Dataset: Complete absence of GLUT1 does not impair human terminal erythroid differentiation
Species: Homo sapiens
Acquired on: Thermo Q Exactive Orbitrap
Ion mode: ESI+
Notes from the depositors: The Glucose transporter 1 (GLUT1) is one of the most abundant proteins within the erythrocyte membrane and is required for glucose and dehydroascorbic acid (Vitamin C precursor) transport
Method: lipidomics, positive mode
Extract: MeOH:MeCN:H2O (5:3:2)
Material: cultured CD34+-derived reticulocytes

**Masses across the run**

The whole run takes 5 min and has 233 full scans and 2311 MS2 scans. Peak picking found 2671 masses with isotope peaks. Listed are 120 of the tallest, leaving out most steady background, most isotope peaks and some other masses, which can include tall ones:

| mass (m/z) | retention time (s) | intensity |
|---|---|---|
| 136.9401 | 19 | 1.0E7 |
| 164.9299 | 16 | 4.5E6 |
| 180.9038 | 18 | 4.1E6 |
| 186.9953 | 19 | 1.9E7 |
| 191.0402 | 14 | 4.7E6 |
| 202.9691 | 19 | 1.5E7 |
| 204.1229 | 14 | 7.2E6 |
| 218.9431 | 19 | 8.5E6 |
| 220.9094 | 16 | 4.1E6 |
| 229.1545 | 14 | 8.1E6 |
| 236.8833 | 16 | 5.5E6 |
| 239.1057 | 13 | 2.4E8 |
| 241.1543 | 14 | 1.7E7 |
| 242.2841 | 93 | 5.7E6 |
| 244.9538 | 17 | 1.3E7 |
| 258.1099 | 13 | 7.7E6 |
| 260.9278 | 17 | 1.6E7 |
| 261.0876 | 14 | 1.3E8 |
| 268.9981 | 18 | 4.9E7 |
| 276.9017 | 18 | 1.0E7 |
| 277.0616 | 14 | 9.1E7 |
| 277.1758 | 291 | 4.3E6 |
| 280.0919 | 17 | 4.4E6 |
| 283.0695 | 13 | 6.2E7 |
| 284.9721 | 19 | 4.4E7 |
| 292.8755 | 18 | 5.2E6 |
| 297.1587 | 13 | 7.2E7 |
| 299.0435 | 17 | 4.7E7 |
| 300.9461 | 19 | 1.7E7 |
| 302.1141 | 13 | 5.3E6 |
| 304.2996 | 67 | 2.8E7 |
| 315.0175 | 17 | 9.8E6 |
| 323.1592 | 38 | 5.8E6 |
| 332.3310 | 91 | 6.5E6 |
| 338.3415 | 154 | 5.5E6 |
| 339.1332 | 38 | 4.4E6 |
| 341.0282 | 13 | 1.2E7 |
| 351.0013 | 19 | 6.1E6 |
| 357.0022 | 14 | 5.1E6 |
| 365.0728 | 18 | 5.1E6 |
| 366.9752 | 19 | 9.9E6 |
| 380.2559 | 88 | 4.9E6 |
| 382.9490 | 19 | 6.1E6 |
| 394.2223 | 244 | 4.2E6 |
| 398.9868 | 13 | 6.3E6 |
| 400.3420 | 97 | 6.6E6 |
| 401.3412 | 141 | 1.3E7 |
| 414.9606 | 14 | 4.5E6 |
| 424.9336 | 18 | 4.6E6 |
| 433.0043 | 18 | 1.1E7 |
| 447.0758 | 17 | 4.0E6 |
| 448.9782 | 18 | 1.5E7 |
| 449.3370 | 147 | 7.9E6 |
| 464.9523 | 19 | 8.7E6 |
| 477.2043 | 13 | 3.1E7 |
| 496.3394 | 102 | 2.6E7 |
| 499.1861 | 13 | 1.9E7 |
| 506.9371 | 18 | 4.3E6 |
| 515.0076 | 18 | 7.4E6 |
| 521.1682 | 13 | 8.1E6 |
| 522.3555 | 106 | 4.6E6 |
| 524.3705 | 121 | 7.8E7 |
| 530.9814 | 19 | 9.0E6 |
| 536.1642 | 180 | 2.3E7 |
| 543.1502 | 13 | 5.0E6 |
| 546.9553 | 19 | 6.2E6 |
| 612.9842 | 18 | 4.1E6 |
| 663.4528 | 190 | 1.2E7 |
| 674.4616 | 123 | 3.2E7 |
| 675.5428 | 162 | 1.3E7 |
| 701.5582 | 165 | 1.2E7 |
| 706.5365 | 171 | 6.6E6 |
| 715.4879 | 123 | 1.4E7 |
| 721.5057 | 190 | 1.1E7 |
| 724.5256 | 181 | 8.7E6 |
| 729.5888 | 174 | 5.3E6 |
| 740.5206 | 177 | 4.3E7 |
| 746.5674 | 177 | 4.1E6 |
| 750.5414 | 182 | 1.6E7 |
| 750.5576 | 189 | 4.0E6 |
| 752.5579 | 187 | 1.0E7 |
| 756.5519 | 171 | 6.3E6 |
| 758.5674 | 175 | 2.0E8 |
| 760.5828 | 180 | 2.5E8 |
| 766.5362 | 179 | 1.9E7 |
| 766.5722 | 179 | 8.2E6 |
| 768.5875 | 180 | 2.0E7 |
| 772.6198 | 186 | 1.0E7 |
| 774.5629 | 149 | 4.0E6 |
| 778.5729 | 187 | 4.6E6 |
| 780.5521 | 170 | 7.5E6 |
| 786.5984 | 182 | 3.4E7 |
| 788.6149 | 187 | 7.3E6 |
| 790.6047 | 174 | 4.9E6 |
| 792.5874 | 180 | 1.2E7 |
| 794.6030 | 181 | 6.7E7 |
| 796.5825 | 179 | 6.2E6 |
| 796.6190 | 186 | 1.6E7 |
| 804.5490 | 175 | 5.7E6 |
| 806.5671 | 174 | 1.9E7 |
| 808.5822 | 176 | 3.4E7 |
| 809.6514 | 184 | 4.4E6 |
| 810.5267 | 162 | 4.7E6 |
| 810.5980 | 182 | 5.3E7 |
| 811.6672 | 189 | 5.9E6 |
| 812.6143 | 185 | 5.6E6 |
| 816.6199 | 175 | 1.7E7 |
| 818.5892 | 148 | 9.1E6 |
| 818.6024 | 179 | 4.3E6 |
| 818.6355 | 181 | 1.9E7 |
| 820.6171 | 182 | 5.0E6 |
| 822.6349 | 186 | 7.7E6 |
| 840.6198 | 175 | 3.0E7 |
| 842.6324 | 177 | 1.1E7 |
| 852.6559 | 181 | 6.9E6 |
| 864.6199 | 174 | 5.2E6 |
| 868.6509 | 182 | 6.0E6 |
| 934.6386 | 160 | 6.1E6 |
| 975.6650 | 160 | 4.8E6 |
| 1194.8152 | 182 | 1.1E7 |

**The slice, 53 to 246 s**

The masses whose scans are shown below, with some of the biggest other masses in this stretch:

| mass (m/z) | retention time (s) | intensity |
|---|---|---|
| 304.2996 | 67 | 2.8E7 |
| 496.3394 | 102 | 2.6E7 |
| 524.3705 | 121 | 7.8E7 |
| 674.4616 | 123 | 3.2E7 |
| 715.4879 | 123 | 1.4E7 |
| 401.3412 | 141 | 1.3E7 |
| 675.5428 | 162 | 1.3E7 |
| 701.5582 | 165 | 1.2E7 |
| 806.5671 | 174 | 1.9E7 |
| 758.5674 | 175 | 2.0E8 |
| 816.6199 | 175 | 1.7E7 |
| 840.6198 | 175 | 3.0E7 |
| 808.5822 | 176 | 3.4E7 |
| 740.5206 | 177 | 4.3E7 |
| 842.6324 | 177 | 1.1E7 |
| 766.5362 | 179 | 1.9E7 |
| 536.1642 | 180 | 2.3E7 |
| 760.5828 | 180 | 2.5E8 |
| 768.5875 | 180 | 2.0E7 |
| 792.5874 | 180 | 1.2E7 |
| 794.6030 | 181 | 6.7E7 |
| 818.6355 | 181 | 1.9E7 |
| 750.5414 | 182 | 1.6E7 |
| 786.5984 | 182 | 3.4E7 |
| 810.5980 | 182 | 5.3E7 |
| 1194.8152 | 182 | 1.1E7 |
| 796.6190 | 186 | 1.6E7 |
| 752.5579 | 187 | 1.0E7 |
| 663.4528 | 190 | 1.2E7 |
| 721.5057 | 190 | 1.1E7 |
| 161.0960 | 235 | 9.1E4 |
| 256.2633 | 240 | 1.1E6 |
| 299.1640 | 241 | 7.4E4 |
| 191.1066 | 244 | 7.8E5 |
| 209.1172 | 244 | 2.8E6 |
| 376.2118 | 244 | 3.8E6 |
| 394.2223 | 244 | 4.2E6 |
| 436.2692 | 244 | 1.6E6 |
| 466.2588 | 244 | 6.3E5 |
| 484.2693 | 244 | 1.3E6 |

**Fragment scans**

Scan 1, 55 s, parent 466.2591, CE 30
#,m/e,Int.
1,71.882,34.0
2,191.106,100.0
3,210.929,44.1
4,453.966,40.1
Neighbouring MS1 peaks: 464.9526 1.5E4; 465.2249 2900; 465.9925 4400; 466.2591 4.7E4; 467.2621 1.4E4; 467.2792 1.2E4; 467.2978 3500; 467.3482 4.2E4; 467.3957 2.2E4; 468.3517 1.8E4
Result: The ion is C28H36NO5+. This scan alone may not settle the call. Some main peaks are unassigned, so the spectrum may be mixed.

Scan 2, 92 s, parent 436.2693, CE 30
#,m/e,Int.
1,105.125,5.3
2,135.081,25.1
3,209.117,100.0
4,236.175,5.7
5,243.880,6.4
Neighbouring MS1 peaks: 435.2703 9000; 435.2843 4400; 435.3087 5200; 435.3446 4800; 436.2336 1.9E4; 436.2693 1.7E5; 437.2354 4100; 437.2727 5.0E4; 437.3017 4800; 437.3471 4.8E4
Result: Ion formula probably C24H38NO6+.
Assigned peaks: 135.081 C9H11O+; 209.117 C12H17O3+

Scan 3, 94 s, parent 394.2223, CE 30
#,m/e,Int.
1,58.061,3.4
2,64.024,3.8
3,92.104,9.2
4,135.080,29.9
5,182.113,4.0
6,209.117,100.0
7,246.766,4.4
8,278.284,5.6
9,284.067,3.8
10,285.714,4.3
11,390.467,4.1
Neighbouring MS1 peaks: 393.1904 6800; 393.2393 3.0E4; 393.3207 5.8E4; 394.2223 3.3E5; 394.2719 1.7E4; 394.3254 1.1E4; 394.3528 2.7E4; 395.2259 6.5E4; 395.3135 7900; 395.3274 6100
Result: Likely Bisphenol A bis(2,3-dihydroxypropyl) ether, CC(C)(c1ccc(OCC(O)CO)cc1)c1ccc(OCC(O)CO)cc1 (C21H28O6, [M+NH4]+). Class: Benzene and substituted derivatives. This scan alone may not settle the call.
Ranked candidates for C21H28O6 [M+NH4]+: Bisphenol A bis(2,3-dihydroxypropyl) ether, CC(C)(c1ccc(OCC(O)CO)cc1)c1ccc(OCC(O)CO)cc1 (0.90); none of these (0.10)
Assigned peaks: 135.080 C9H11O+; 209.117 C12H17O3+ from *C(C)(C)c1ccc(OCC(O)CO)cc1

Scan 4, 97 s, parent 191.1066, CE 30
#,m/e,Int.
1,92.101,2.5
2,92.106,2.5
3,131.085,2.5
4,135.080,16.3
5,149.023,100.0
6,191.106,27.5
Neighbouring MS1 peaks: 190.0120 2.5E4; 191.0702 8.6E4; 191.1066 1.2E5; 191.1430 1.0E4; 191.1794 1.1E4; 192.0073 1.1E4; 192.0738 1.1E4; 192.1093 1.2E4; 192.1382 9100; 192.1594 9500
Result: This mass peaks at the same time as that of scan 1, whose fragments include this mass, so it may be a piece broken off in the ion source. Going by this scan only: The ion is C12H15O2+. Another ion of the same compound would help confirm this. Some main peaks are unassigned, so the spectrum may be mixed. The spectrum may be mixed.

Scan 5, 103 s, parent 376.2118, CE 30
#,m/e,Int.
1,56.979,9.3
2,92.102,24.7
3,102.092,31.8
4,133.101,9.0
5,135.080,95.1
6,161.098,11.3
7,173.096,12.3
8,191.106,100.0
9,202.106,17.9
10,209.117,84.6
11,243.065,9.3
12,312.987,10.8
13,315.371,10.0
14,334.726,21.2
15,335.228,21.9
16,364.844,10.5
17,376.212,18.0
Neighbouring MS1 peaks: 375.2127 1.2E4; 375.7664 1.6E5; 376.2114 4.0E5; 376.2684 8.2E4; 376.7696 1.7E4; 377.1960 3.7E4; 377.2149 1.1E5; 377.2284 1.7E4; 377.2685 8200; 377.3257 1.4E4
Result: The ion is C21H30NO5+. Class: Benzene and substituted derivatives.
Assigned peaks: 133.101 C10H13+; 135.080 C9H11O+; 161.098 C11H13O+; 173.096 C12H13O+; 191.106 C12H15O2+; 209.117 C12H17O3+; 376.212 C21H30NO5+ precursor

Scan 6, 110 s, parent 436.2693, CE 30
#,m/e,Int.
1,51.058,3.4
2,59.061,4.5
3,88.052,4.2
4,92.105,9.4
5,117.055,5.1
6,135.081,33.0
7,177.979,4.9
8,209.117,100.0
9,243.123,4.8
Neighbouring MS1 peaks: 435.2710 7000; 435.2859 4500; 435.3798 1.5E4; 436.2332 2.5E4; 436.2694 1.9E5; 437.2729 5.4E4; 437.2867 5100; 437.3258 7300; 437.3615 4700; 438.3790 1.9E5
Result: The ion is C24H38NO6+.

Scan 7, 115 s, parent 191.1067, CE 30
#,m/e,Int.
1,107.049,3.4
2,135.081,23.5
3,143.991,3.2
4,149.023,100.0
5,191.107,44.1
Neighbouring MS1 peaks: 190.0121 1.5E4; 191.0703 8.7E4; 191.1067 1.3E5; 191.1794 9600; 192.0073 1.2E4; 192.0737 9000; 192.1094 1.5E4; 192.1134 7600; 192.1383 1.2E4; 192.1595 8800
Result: This mass peaks at the same time as that of scan 1, which has this ion among its fragments, so it may be a piece broken off in the ion source. Going by this scan only: The ion is C12H15O2+. Another ion of the same compound would help confirm this. Some main peaks are unassigned, so the spectrum may be mixed.

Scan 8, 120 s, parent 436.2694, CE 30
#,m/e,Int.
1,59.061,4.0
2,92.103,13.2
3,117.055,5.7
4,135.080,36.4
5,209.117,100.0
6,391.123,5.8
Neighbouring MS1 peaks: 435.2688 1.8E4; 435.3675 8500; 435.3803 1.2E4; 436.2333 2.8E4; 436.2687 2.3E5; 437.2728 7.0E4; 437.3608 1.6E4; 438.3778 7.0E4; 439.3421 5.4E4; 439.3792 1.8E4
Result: Likely CC(C)OCC(O)COc1ccc(C(C)(C)c2ccc(OCC(O)CO)cc2)cc1 (C24H34O6, [M+NH4]+). Class: Benzene and substituted derivatives.
Ranked candidates for C24H34O6 [M+NH4]+: CC(C)OCC(O)COc1ccc(C(C)(C)c2ccc(OCC(O)CO)cc2)cc1 (0.78); none of these (0.22)
Assigned peaks: 117.055 C5H9O3+; 135.080 C9H11O+; 209.117 C12H17O3+

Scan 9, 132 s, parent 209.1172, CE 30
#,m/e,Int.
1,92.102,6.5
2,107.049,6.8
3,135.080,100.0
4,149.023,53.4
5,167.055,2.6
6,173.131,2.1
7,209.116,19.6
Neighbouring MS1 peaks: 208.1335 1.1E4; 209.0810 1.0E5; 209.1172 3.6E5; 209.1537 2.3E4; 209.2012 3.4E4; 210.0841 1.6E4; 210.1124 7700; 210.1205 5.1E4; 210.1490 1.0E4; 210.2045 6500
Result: This mass peaks at the same time as that of scan 3, whose fragments include this mass, so it may be a piece formed before the scan. Without that clue: The ion is C12H17O3+. May be an in-source fragment.
Assigned peaks: 107.049 C7H7O+; 135.080 C9H11O+ (C3H6O2 lost); 209.116 C12H17O3+ precursor

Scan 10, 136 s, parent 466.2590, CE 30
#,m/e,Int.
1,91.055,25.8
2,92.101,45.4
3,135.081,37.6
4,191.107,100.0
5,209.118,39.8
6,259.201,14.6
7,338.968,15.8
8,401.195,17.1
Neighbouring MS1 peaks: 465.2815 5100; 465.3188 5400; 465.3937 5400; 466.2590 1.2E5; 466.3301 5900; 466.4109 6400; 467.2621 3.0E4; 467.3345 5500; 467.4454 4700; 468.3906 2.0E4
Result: Ion C28H36NO5+, likely [M+NH4]+ of C28H32O5; structure open. Class: Benzene and substituted derivatives.
Ranked candidates for C28H32O5 [M+NH4]+: CC(C)(c1ccc(OCC(O)COCc2ccccc2)cc1)c1ccc(OCC2CO2)cc1 (in silico) (0.19); none of these (0.81)
Assigned peaks: 91.055 C7H7+; 135.081 C9H11O+; 191.107 C12H15O2+; 209.118 C12H17O3+

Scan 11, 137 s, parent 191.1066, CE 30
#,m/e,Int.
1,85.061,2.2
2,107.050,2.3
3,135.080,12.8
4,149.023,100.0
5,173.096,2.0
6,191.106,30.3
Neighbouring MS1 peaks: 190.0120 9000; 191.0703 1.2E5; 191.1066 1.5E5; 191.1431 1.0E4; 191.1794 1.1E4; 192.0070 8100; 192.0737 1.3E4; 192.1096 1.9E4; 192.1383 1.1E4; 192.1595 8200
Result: Appears at about the same time as scan 10, whose fragments include this mass, so it may be a piece formed before the scan. Without that clue: The ion is C12H15O2+. Another ion of the same compound would help confirm this. Some main peaks are unassigned, so the spectrum may be mixed. The spectrum may be mixed.

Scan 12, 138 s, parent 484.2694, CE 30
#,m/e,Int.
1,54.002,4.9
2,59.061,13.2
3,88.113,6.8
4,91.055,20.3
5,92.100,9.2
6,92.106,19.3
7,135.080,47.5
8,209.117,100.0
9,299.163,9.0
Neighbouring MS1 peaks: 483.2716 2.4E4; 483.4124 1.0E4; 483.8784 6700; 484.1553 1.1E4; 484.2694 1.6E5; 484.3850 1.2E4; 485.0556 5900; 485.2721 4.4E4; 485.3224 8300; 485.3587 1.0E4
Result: Ion formula probably C28H38NO6+. Another ion of the same compound would help confirm this.
Assigned peaks: 88.113 C5H14N+; 91.055 C7H7+; 135.080 C9H11O+; 209.117 C12H17O3+

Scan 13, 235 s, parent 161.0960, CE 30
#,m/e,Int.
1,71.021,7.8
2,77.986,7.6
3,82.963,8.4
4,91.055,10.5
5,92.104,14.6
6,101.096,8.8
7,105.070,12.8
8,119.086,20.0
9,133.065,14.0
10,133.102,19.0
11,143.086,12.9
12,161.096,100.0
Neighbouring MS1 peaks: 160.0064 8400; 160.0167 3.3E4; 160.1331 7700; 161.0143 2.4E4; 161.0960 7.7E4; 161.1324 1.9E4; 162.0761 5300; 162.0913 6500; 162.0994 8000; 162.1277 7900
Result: The ion is C11H13O+.
Assigned peaks: 91.055 C7H7+ (C4H6O lost); 105.070 C8H9+ (C3H4O lost); 119.086 C9H11+ (C2H2O lost); 133.065 C9H9O+ (C2H4 lost); 133.102 C10H13+ (CO lost); 143.086 C11H11+ (H2O lost); 161.096 C11H13O+ precursor

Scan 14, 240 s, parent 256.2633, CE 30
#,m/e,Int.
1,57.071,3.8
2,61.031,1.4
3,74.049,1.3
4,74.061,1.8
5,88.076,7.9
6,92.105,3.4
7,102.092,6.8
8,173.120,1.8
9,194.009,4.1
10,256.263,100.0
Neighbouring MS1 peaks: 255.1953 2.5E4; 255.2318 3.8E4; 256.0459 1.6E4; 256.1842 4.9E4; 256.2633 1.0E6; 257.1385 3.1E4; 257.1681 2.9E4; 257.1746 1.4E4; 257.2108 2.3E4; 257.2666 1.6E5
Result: Ion C16H34NO+, likely [M+H]+ of C16H33NO; structure open. Class: Fatty Acyls.
Assigned peaks: 57.071 C4H9+; 74.061 C3H8NO+; 88.076 C4H10NO+; 102.092 C5H12NO+; 256.263 C16H34NO+ precursor

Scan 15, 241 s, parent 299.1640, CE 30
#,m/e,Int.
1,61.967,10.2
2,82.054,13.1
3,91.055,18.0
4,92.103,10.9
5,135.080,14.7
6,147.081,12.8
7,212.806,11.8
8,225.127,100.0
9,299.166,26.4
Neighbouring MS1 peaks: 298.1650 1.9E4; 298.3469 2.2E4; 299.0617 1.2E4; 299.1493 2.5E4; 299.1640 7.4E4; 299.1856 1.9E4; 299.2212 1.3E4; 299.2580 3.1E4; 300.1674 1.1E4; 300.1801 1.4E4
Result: The ion is C19H23O3+. May be an in-source fragment.
Assigned peaks: 91.055 C7H7+; 147.081 C10H11O+; 225.127 C16H17O+ (C3H6O2 lost); 299.166 C19H23O3+ precursor

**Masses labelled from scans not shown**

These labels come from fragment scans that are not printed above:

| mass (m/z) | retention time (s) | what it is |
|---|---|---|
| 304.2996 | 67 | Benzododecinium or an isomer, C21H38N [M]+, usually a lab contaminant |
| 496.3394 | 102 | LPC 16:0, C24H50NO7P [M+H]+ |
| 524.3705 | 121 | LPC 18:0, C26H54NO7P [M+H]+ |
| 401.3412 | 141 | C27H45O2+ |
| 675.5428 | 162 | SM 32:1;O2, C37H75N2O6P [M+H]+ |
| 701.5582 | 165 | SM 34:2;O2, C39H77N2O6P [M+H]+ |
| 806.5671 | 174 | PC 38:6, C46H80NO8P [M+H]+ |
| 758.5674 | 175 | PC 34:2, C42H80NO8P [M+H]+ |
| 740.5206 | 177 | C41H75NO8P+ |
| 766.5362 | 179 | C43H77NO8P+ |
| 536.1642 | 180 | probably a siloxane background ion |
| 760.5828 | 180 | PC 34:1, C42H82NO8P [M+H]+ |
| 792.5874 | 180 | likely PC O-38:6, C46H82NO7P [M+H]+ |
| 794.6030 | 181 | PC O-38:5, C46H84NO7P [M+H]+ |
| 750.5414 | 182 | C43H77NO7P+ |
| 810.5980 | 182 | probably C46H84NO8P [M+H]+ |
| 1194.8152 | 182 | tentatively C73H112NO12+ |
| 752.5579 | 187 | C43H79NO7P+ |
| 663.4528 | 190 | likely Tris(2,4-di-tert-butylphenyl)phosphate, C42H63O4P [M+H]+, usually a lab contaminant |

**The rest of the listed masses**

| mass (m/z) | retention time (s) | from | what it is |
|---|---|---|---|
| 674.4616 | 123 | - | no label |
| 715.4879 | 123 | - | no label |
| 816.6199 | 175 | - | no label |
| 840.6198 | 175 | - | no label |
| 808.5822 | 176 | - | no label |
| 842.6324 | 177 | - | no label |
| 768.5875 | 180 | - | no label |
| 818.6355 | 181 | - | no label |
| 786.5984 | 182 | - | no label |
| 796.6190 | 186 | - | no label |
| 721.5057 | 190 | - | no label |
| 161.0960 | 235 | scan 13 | C11H13O+ |
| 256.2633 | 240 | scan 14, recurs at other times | probably C16H33NO [M+H]+ (perhaps background, or a peak's tail) |
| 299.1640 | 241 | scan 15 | C19H23O3+ |
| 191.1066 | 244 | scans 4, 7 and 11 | probably C12H15O2+ (the spectrum may be mixed) |
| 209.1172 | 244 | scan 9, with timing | C12H17O3+, probably an in-source fragment of the molecule that gives 394.2223 (likely Bisphenol A bis(2,3-dihydroxypropyl) ether), usually a lab contaminant |
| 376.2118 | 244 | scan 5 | C21H30NO5+ |
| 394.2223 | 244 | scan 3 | likely Bisphenol A bis(2,3-dihydroxypropyl) ether, C21H28O6 [M+NH4]+, usually a lab contaminant |
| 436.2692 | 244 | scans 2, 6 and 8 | likely CC(C)OCC(O)COc1ccc(C(C)(C)c2ccc(OCC(O)CO)cc2)cc1, C24H34O6 [M+NH4]+, usually a lab contaminant |
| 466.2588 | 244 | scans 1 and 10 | probably C28H32O5 [M+NH4]+ |
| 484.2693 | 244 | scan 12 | tentatively C28H38NO6+ |

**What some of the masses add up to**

- At 244 s, 2 masses probably come from one molecule, likely Bisphenol A bis(2,3-dihydroxypropyl) ether (C21H28O6), usually a lab contaminant: 394.2223 [M+NH4]+ and 209.1172 fragment.